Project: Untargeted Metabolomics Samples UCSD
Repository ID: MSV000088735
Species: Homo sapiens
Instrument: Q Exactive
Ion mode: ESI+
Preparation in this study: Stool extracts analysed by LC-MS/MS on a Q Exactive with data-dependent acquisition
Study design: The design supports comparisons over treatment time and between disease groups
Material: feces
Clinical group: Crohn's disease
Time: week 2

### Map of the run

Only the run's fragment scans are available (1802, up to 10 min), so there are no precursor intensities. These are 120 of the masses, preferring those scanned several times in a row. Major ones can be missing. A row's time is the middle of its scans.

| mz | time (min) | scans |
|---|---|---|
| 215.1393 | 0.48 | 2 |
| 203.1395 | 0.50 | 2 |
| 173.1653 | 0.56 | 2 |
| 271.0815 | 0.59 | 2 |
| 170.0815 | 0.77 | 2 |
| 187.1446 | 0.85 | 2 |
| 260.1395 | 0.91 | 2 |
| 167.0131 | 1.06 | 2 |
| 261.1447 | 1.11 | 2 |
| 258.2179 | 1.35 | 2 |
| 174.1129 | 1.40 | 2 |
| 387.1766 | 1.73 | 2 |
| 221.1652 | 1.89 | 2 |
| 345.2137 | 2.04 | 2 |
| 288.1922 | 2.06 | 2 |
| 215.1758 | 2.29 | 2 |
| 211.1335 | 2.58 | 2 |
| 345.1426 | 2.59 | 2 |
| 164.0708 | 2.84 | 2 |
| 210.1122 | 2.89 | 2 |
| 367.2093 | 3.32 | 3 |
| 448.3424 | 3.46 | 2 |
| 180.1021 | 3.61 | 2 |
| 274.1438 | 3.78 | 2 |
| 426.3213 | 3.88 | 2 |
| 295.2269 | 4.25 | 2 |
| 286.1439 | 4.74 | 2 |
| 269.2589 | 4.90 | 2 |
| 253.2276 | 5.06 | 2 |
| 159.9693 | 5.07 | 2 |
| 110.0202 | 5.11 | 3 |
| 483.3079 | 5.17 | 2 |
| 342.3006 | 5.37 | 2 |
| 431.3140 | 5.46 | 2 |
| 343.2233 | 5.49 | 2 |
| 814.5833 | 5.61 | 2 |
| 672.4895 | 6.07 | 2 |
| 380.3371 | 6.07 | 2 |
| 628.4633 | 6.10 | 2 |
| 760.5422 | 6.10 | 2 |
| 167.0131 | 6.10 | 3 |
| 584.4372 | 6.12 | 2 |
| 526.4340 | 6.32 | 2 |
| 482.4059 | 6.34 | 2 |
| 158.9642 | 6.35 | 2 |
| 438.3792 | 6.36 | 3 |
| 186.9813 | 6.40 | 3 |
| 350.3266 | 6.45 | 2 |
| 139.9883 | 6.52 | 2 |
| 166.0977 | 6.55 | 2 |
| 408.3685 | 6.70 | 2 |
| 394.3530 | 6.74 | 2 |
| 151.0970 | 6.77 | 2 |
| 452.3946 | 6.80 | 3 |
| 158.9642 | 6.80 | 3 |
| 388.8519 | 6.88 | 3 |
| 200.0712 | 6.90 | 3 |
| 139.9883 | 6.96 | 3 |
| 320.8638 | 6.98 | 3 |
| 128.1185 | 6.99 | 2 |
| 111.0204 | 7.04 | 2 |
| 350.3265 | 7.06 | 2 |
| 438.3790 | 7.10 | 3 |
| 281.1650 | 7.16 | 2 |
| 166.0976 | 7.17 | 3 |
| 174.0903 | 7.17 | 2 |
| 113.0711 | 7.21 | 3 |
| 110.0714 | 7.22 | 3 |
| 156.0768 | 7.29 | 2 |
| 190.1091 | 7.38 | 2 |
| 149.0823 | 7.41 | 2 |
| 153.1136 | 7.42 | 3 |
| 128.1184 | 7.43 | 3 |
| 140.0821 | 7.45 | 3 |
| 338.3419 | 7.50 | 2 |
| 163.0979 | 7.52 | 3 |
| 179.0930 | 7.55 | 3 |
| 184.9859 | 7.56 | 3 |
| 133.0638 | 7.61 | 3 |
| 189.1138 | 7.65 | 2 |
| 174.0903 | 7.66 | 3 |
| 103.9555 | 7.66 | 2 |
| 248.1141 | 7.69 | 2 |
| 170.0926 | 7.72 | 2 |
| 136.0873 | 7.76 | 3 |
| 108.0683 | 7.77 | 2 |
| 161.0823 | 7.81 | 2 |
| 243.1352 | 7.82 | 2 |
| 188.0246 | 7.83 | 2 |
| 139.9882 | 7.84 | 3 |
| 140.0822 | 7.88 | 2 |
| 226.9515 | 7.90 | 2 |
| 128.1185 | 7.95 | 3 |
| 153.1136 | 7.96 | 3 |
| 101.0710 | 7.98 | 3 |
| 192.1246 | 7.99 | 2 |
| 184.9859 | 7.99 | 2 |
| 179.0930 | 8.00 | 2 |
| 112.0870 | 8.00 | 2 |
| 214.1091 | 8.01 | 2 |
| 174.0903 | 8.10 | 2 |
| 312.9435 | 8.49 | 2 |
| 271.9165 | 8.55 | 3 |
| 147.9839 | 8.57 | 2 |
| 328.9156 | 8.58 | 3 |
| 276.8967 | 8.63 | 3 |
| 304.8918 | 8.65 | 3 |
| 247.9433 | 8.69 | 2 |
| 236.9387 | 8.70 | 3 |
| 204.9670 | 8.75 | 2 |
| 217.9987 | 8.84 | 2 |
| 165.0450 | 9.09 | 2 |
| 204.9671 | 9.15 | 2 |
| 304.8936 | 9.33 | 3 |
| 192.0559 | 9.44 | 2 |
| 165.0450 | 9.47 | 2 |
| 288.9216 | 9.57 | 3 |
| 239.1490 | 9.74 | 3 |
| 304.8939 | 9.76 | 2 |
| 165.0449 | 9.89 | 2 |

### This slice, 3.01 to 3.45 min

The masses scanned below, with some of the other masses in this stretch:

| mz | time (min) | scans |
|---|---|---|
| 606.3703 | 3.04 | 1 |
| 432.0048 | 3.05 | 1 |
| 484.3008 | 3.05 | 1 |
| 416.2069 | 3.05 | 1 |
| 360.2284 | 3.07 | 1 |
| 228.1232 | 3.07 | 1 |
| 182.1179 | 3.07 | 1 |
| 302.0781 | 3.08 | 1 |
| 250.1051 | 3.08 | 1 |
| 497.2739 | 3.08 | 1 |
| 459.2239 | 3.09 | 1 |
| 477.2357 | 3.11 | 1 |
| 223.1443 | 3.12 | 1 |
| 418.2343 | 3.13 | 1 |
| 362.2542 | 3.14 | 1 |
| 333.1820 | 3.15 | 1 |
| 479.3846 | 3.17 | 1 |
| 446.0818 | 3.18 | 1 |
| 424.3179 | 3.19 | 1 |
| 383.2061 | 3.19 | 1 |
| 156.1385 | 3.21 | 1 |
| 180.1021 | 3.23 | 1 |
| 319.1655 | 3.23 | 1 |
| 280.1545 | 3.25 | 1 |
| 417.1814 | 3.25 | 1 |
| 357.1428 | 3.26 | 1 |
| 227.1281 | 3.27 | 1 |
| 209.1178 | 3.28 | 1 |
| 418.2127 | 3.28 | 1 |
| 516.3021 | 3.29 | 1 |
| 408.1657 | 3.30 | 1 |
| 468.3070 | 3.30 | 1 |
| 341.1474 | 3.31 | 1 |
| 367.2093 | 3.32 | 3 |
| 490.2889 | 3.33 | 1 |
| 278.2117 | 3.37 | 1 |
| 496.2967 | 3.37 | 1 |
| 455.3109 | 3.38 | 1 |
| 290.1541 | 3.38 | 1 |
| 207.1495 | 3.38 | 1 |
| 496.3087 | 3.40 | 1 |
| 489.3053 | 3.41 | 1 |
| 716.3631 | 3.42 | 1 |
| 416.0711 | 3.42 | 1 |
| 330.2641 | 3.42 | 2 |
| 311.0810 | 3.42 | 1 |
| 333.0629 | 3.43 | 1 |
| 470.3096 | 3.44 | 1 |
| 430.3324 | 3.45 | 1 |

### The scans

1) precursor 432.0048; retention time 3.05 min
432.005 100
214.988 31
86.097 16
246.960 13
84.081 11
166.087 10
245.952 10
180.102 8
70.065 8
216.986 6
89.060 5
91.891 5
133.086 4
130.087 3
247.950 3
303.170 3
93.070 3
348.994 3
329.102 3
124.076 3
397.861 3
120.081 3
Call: By mass alone: 133.086 C6H13O3+, 130.087 C6H12NO2+, 124.076 C7H10NO+, 120.081 C8H10N+, 93.070 C7H9+, 89.060 C4H9O2+, 86.097 C5H12N+, 84.081 C5H10N+, 70.065 C4H8N+. Commonly read as 89.060 (polyethylene glycol unit), 86.097 (leucine or isoleucine immonium), 84.081 (lysine or pipecolate immonium), though other structures fit.

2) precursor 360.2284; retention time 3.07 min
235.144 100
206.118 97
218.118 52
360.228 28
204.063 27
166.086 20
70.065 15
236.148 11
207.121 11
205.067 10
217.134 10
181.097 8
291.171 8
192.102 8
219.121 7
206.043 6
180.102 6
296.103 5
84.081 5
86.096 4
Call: Tentative composition C20H30N3O3+.
Peak assignments: 70.065 C4H8N+; 84.081 C5H10N+; 86.096 C5H12N+; 166.086 C9H12NO2+; 180.102 C10H14NO2+; 181.097 C9H13N2O2+; 192.102 C11H14NO2+; 206.118 C12H16NO2+; 217.134 C13H17N2O+; 218.118 C13H16NO2+; 235.144 C13H19N2O2+; 291.171 C16H23N2O3+ (C4H7N lost); 360.228 precursor

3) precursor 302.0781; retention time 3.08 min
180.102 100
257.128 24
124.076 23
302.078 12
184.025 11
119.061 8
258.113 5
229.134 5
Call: By mass alone: 124.076 C7H10NO+, 119.061 C7H7N2+. Candidate ion formulas, none certain: C12H17NO6P+, score 0.08.

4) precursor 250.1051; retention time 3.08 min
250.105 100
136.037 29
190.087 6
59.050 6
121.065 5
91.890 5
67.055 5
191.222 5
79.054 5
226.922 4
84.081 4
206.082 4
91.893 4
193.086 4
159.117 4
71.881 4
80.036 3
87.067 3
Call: Tentative composition C11H17NNaO4+.
Peak assignments: 59.050 C3H7O+; 67.055 C5H7+; 79.054 C6H7+; 84.081 C5H10N+; 121.065 C8H9O+; 136.037 C5H7NNaO2+; 190.087 C11H12NO2+; 193.086 C11H13O3+; 250.105 precursor

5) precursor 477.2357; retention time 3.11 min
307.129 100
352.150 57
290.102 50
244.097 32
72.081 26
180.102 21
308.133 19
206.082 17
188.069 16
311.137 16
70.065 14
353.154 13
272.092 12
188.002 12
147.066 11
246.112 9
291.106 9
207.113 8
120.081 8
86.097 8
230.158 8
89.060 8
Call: By mass alone: 120.081 C8H10N+, 89.060 C4H9O2+, 86.097 C5H12N+, 72.081 C4H10N+, 70.065 C4H8N+.

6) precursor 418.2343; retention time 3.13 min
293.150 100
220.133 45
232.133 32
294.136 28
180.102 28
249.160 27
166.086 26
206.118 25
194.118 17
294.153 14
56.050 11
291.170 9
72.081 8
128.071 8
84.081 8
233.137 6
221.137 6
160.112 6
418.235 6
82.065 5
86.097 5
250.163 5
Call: Tentative composition C22H32N3O5+.
Peak assignments: 56.050 C3H6N+; 72.081 C4H10N+; 82.065 C5H8N+; 84.081 C5H10N+; 86.097 C5H12N+; 128.071 C6H10NO2+; 160.112 C11H14N+; 166.086 C9H12NO2+; 180.102 C10H14NO2+; 194.118 C11H16NO2+; 206.118 C12H16NO2+; 220.133 C13H18NO2+; 232.133 C14H18NO2+; 249.160 C14H21N2O2+; 291.170 C16H23N2O3+; 293.150 C15H21N2O4+; 418.235 precursor

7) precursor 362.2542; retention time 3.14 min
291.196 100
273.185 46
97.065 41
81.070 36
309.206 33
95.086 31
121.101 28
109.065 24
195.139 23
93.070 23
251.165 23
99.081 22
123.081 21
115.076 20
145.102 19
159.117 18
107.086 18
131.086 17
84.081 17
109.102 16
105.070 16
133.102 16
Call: C18H36NO6+; most likely C18H32O6 as [M+NH4]+. No structure assigned.
Peak assignments: 81.070 C6H9+; 93.070 C7H9+; 95.086 C7H11+; 97.065 C6H9O+; 99.081 C6H11O+; 105.070 C8H9+; 107.086 C8H11+; 109.065 C7H9O+; 109.102 C8H13+; 115.076 C6H11O2+; 121.101 C9H13+; 123.081 C8H11O+; 131.086 C10H11+; 133.102 C10H13+; 145.102 C11H13+; 159.117 C12H15+; 195.139 C12H19O2+; 251.165 C15H23O3+; 273.185 C18H25O2+; 291.196 C18H27O3+; 309.206 C18H29O4+ (2 H2O + NH3 lost)
Ranked candidates for C18H32O6 [M+NH4]+: delta10-13-PhytoF, CCC1OC(C(O)C=CC(O)CCCCCCCC(=O)O)CC1O (0.06); delta14-10-PhytoF, CCC(O)C=CC1OC(C(O)CCCCCCCC(=O)O)CC1O (0.06); delta14-9-PhytoF, CCC(O)C=CC(O)C1CC(O)C(CCCCCCCC(=O)O)O1 (0.05); FA 18:2+4O, CCC(O)C1CC(O)C(C=CC(O)CCCCCCCC(=O)O)O1 (0.04); other (0.79)

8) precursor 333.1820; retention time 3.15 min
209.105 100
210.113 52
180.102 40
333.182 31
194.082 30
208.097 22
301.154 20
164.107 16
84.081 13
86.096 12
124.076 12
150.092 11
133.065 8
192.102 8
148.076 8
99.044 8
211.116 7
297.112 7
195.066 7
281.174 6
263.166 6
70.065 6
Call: By mass alone: 164.107 C10H14NO+, 150.092 C9H12NO+, 124.076 C7H10NO+, 99.044 C5H7O2+, 86.096 C5H12N+, 84.081 C5H10N+, 70.065 C4H8N+. Candidate ion formulas, none certain: C18H25N2O4+, score 0.22.

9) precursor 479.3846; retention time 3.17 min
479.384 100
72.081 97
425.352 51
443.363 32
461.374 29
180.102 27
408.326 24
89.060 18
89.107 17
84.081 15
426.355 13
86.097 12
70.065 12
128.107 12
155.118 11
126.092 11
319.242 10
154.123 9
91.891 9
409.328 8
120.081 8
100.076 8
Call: [M+H]+ of C28H50N2O4; probably Putrescine-CA, CC(CCC(=O)NCCCCN)C1CCC2C3C(O)CC4CC(O)CCC4(C)C3CC(O)C12C or a near isomer. Class: Steroids and steroid derivatives.
Peak assignments: 70.065 C4H8N+; 72.081 C4H10N+; 84.081 C5H10N+; 86.097 C5H12N+; 89.107 C4H13N2+; 100.076 C5H10NO+; 120.081 C8H10N+; 126.092 C7H12NO+; 128.107 C7H14NO+; 154.123 C9H16NO+; 155.118 C8H15N2O+; 180.102 C10H14NO2+; 408.326 C28H42NO+; 425.352 C28H45N2O+ (3 H2O lost); 443.363 C28H47N2O2+ (2 H2O lost); 461.374 C28H49N2O3+ (H2O lost); 479.384 precursor
Ranked candidates for C28H50N2O4 [M+H]+: Putrescine-CA, CC(CCC(=O)NCCCCN)C1CCC2C3C(O)CC4CC(O)CCC4(C)C3CC(O)C12C (0.23); CC(CCC(=O)NCCCCN)C1C(O)CC2C3C(O)CC4CC(O)CCC4(C)C3CCC21C (in silico) (0.06); other (0.71)

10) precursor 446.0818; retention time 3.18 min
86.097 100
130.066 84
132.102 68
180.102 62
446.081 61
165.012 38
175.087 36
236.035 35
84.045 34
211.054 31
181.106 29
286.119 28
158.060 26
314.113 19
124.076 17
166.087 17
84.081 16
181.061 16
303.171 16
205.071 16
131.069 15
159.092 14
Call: By mass alone: 166.087 C9H12NO2+, 159.092 C10H11N2+, 132.102 C6H14NO2+, 130.066 C9H8N+, 124.076 C7H10NO+, 86.097 C5H12N+, 84.081 C5H10N+, 84.045 C4H6NO+. Commonly read as 130.066 (indole methylene), 86.097 (leucine or isoleucine immonium), 84.081 (lysine or pipecolate immonium), though other structures fit.

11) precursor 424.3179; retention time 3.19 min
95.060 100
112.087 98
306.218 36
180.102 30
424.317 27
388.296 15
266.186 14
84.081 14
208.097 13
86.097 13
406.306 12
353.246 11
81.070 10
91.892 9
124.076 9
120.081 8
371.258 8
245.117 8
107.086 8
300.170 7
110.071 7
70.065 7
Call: Neutral losses: 2 H2O to 388.296. Candidate ion formulas, none certain: C23H42N3O4+, score 0.87. The first would be C23H41N3O4 as [M+H]+. Under C23H42N3O4+: peaks explained: 406.306 C23H40N3O3+, 388.296 C23H38N3O2+, 306.218 C17H28N3O2+, 266.186 C14H24N3O2+, 208.097 C11H14NO3+, 180.102 C10H14NO2+, 124.076 C7H10NO+, 120.081 C8H10N+, 112.087 C5H10N3+, 110.071 C5H8N3+, 107.086 C8H11+, 95.060 C5H7N2+, 86.097 C5H12N+, 84.081 C5H10N+, 81.070 C6H9+, 70.065 C4H8N+.

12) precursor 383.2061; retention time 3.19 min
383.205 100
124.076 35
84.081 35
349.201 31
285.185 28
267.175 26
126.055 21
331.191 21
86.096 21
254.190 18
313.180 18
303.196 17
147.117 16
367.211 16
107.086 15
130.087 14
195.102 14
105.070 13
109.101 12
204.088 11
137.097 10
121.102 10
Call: By mass alone: 147.117 C11H15+, 137.097 C9H13O+, 130.087 C6H12NO2+, 126.055 C6H8NO2+, 124.076 C7H10NO+, 121.102 C9H13+, 109.101 C8H13+, 107.086 C8H11+, 105.070 C8H9+, 86.096 C5H12N+, 84.081 C5H10N+. Commonly read as 86.096 (leucine or isoleucine immonium), 84.081 (lysine or pipecolate immonium), though other structures fit.

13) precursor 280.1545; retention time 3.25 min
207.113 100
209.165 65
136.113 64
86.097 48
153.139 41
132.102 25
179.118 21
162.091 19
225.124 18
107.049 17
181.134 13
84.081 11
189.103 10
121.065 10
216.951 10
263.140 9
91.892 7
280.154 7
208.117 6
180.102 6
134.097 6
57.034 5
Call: Composition C15H22NO4+; not identified further. A better scan would help confirm this. Some main peaks are unassigned, so the spectrum may be mixed.

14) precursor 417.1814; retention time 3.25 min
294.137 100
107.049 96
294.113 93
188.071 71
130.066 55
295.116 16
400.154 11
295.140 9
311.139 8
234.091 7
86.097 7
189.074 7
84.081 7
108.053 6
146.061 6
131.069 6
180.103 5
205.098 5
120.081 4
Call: Tentative composition C25H25N2O4+.
Peak assignments: 84.081 C5H10N+; 86.097 C5H12N+; 107.049 C7H7O+; 120.081 C8H10N+; 130.066 C9H8N+; 146.061 C9H8NO+; 180.103 C10H14NO2+; 188.071 C11H10NO2+; 205.098 C11H13N2O2+; 234.091 C16H12NO+; 294.113 C18H16NO3+; 294.137 C18H18N2O2+•; 311.139 C18H19N2O3+; 400.154 C25H22NO4+ (NH3 lost)

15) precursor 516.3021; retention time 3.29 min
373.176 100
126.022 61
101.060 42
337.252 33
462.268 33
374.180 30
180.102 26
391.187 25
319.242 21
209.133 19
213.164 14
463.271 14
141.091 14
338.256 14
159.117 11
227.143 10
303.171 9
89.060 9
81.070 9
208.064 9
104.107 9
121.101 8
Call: By mass alone: 159.117 C12H15+, 141.091 C8H13O2+, 121.101 C9H13+, 104.107 C5H14NO+, 101.060 C5H9O2+, 89.060 C4H9O2+, 81.070 C6H9+.

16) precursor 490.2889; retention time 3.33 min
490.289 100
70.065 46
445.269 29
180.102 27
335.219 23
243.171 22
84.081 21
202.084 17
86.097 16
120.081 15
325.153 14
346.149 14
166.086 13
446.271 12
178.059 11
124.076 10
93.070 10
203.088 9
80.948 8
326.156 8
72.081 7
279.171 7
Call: C24H41N3NaO6+; most likely C24H41N3O6 as [M+Na]+. No structure assigned. Another ion of the same compound would help confirm this.
Peak assignments: 70.065 C4H8N+; 72.081 C4H10N+; 84.081 C5H10N+; 86.097 C5H12N+; 93.070 C7H9+; 120.081 C8H10N+; 124.076 C7H10NO+; 166.086 C9H12NO2+; 178.059 C6H9N3NaO2+; 180.102 C10H14NO2+; 202.084 C10H13NNaO2+; 243.171 C12H23N2O3+; 279.171 C15H23N2O3+; 325.153 C16H23NO6+•; 445.269 C23H38N2NaO5+ (CH3NO lost); 490.289 precursor

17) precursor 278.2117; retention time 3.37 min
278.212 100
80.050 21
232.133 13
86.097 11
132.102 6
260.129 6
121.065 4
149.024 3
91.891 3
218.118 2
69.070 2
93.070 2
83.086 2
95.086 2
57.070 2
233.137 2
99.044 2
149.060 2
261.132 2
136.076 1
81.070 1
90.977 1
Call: Tentative composition C17H28NO2+.
Peak assignments: 57.070 C4H9+; 69.070 C5H9+; 80.050 C5H6N+; 81.070 C6H9+; 83.086 C6H11+; 86.097 C5H12N+; 93.070 C7H9+; 95.086 C7H11+; 99.044 C5H7O2+; 121.065 C8H9O+; 132.102 C6H14NO2+; 136.076 C8H10NO+; 149.060 C9H9O2+; 278.212 precursor

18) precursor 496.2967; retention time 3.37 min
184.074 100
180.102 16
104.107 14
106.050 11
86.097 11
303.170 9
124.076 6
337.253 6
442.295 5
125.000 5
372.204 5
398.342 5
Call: By mass alone: 124.076 C7H10NO+, 106.050 C3H8NO3+, 104.107 C5H14NO+, 86.097 C5H12N+.

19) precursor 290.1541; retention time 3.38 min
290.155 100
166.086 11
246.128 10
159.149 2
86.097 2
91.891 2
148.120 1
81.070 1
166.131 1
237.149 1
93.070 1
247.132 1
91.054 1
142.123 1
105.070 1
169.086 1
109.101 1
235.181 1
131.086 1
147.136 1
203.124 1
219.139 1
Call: By mass alone: 159.149 C8H19N2O+, 142.123 C8H16NO+, 131.086 C10H11+, 109.101 C8H13+, 105.070 C8H9+, 93.070 C7H9+, 91.054 C7H7+, 86.097 C5H12N+, 81.070 C6H9+. Commonly read as 86.097 (leucine or isoleucine immonium), though other structures fit.

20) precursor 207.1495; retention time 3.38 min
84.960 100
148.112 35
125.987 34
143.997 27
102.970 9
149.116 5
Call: Tentative composition C12H19N2O+. A better scan would help confirm this. Some main peaks are unassigned, so the spectrum may be mixed.

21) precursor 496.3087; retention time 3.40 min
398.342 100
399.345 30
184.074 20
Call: Tentative composition C27H46NO5S+. Class: Steroids and steroid derivatives.
Peak assignments: 398.342 C27H44NO+ (H2O4S lost)

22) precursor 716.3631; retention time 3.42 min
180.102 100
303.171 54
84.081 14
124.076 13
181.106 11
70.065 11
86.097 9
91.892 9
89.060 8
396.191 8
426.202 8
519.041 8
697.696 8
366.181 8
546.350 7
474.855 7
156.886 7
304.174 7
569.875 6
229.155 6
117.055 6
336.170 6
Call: By mass alone: 124.076 C7H10NO+, 117.055 C5H9O3+, 89.060 C4H9O2+, 86.097 C5H12N+, 84.081 C5H10N+, 70.065 C4H8N+.

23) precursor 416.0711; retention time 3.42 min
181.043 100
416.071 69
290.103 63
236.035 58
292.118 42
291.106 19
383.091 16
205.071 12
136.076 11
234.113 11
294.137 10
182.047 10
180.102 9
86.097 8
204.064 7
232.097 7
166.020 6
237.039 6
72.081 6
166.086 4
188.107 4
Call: By mass alone: 136.076 C8H10NO+, 86.097 C5H12N+, 72.081 C4H10N+.

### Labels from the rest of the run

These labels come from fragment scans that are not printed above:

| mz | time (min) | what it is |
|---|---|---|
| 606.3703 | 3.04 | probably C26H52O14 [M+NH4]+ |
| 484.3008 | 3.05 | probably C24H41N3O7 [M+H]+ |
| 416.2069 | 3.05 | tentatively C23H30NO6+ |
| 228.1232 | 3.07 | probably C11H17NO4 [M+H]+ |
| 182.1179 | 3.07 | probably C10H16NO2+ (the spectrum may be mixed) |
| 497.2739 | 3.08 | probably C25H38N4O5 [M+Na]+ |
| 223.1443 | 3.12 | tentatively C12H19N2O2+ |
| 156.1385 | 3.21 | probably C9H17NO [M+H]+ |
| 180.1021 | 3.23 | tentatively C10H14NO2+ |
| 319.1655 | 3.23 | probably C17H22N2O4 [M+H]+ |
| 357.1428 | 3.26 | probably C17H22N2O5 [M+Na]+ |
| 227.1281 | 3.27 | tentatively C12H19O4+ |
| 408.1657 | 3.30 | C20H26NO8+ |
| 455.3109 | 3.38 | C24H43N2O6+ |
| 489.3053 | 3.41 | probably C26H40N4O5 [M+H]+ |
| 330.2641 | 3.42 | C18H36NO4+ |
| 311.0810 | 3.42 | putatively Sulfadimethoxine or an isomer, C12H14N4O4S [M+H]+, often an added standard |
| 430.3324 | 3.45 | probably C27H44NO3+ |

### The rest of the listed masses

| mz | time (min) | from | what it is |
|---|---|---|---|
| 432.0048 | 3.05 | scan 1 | not assigned |
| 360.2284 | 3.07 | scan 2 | tentatively C20H30N3O3+ |
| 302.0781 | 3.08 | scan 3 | not assigned |
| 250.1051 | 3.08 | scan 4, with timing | probably [M+Na]+ of the molecule that gives 228.1232 (C11H17NO4) |
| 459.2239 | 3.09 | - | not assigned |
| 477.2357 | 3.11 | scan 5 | not assigned |
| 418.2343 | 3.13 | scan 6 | tentatively C22H32N3O5+ |
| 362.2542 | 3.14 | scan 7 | probably C18H32O6 [M+NH4]+ |
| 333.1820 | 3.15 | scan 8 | not assigned |
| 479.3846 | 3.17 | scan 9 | likely Putrescine-CA or an isomer, C28H50N2O4 [M+H]+ |
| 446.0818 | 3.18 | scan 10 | not assigned |
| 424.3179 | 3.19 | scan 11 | not assigned |
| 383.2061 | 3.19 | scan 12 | not assigned |
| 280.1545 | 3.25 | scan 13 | probably C15H22NO4+ (the spectrum may be mixed) |
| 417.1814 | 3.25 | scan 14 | tentatively C25H25N2O4+ |
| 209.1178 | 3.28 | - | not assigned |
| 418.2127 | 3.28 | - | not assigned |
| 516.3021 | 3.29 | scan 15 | not assigned |
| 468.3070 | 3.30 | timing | probably [M+H]+ of the molecule that gives 490.2889 (C24H41N3O6) |
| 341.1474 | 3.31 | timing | probably [M+Na]+ of the molecule that gives 319.1655 (C17H22N2O4) |
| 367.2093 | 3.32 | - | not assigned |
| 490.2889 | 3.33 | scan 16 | probably C24H41N3O6 [M+Na]+ |
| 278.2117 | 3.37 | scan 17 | tentatively C17H28NO2+ |
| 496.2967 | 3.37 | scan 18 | not assigned |
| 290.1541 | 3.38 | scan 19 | not assigned |
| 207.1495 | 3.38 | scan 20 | tentatively C12H19N2O+ (the spectrum may be mixed) |
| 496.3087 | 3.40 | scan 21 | tentatively C27H46NO5S+ |
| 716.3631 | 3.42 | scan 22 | not assigned |
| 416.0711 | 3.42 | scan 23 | not assigned |
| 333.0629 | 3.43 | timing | probably [M+Na]+ of the molecule that gives 311.0810 (putatively Sulfadimethoxine or an isomer), often an added standard |
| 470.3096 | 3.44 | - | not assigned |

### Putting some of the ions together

- At 3.07 min, 2 masses probably come from one molecule, C11H17NO4: 228.1232 [M+H]+ and 250.1051 [M+Na]+.
- At 3.23 min, 2 masses probably come from one molecule, C17H22N2O4: 319.1655 [M+H]+ and 341.1474 [M+Na]+.
- At 3.33 min, 2 masses probably come from one molecule, C24H41N3O6: 490.2889 [M+Na]+ and 468.3070 [M+H]+.
- At 3.42 min, 2 masses probably come from one molecule, putatively Sulfadimethoxine or an isomer (C12H14N4O4S), often an added standard: 311.0810 [M+H]+ and 333.0629 [M+Na]+.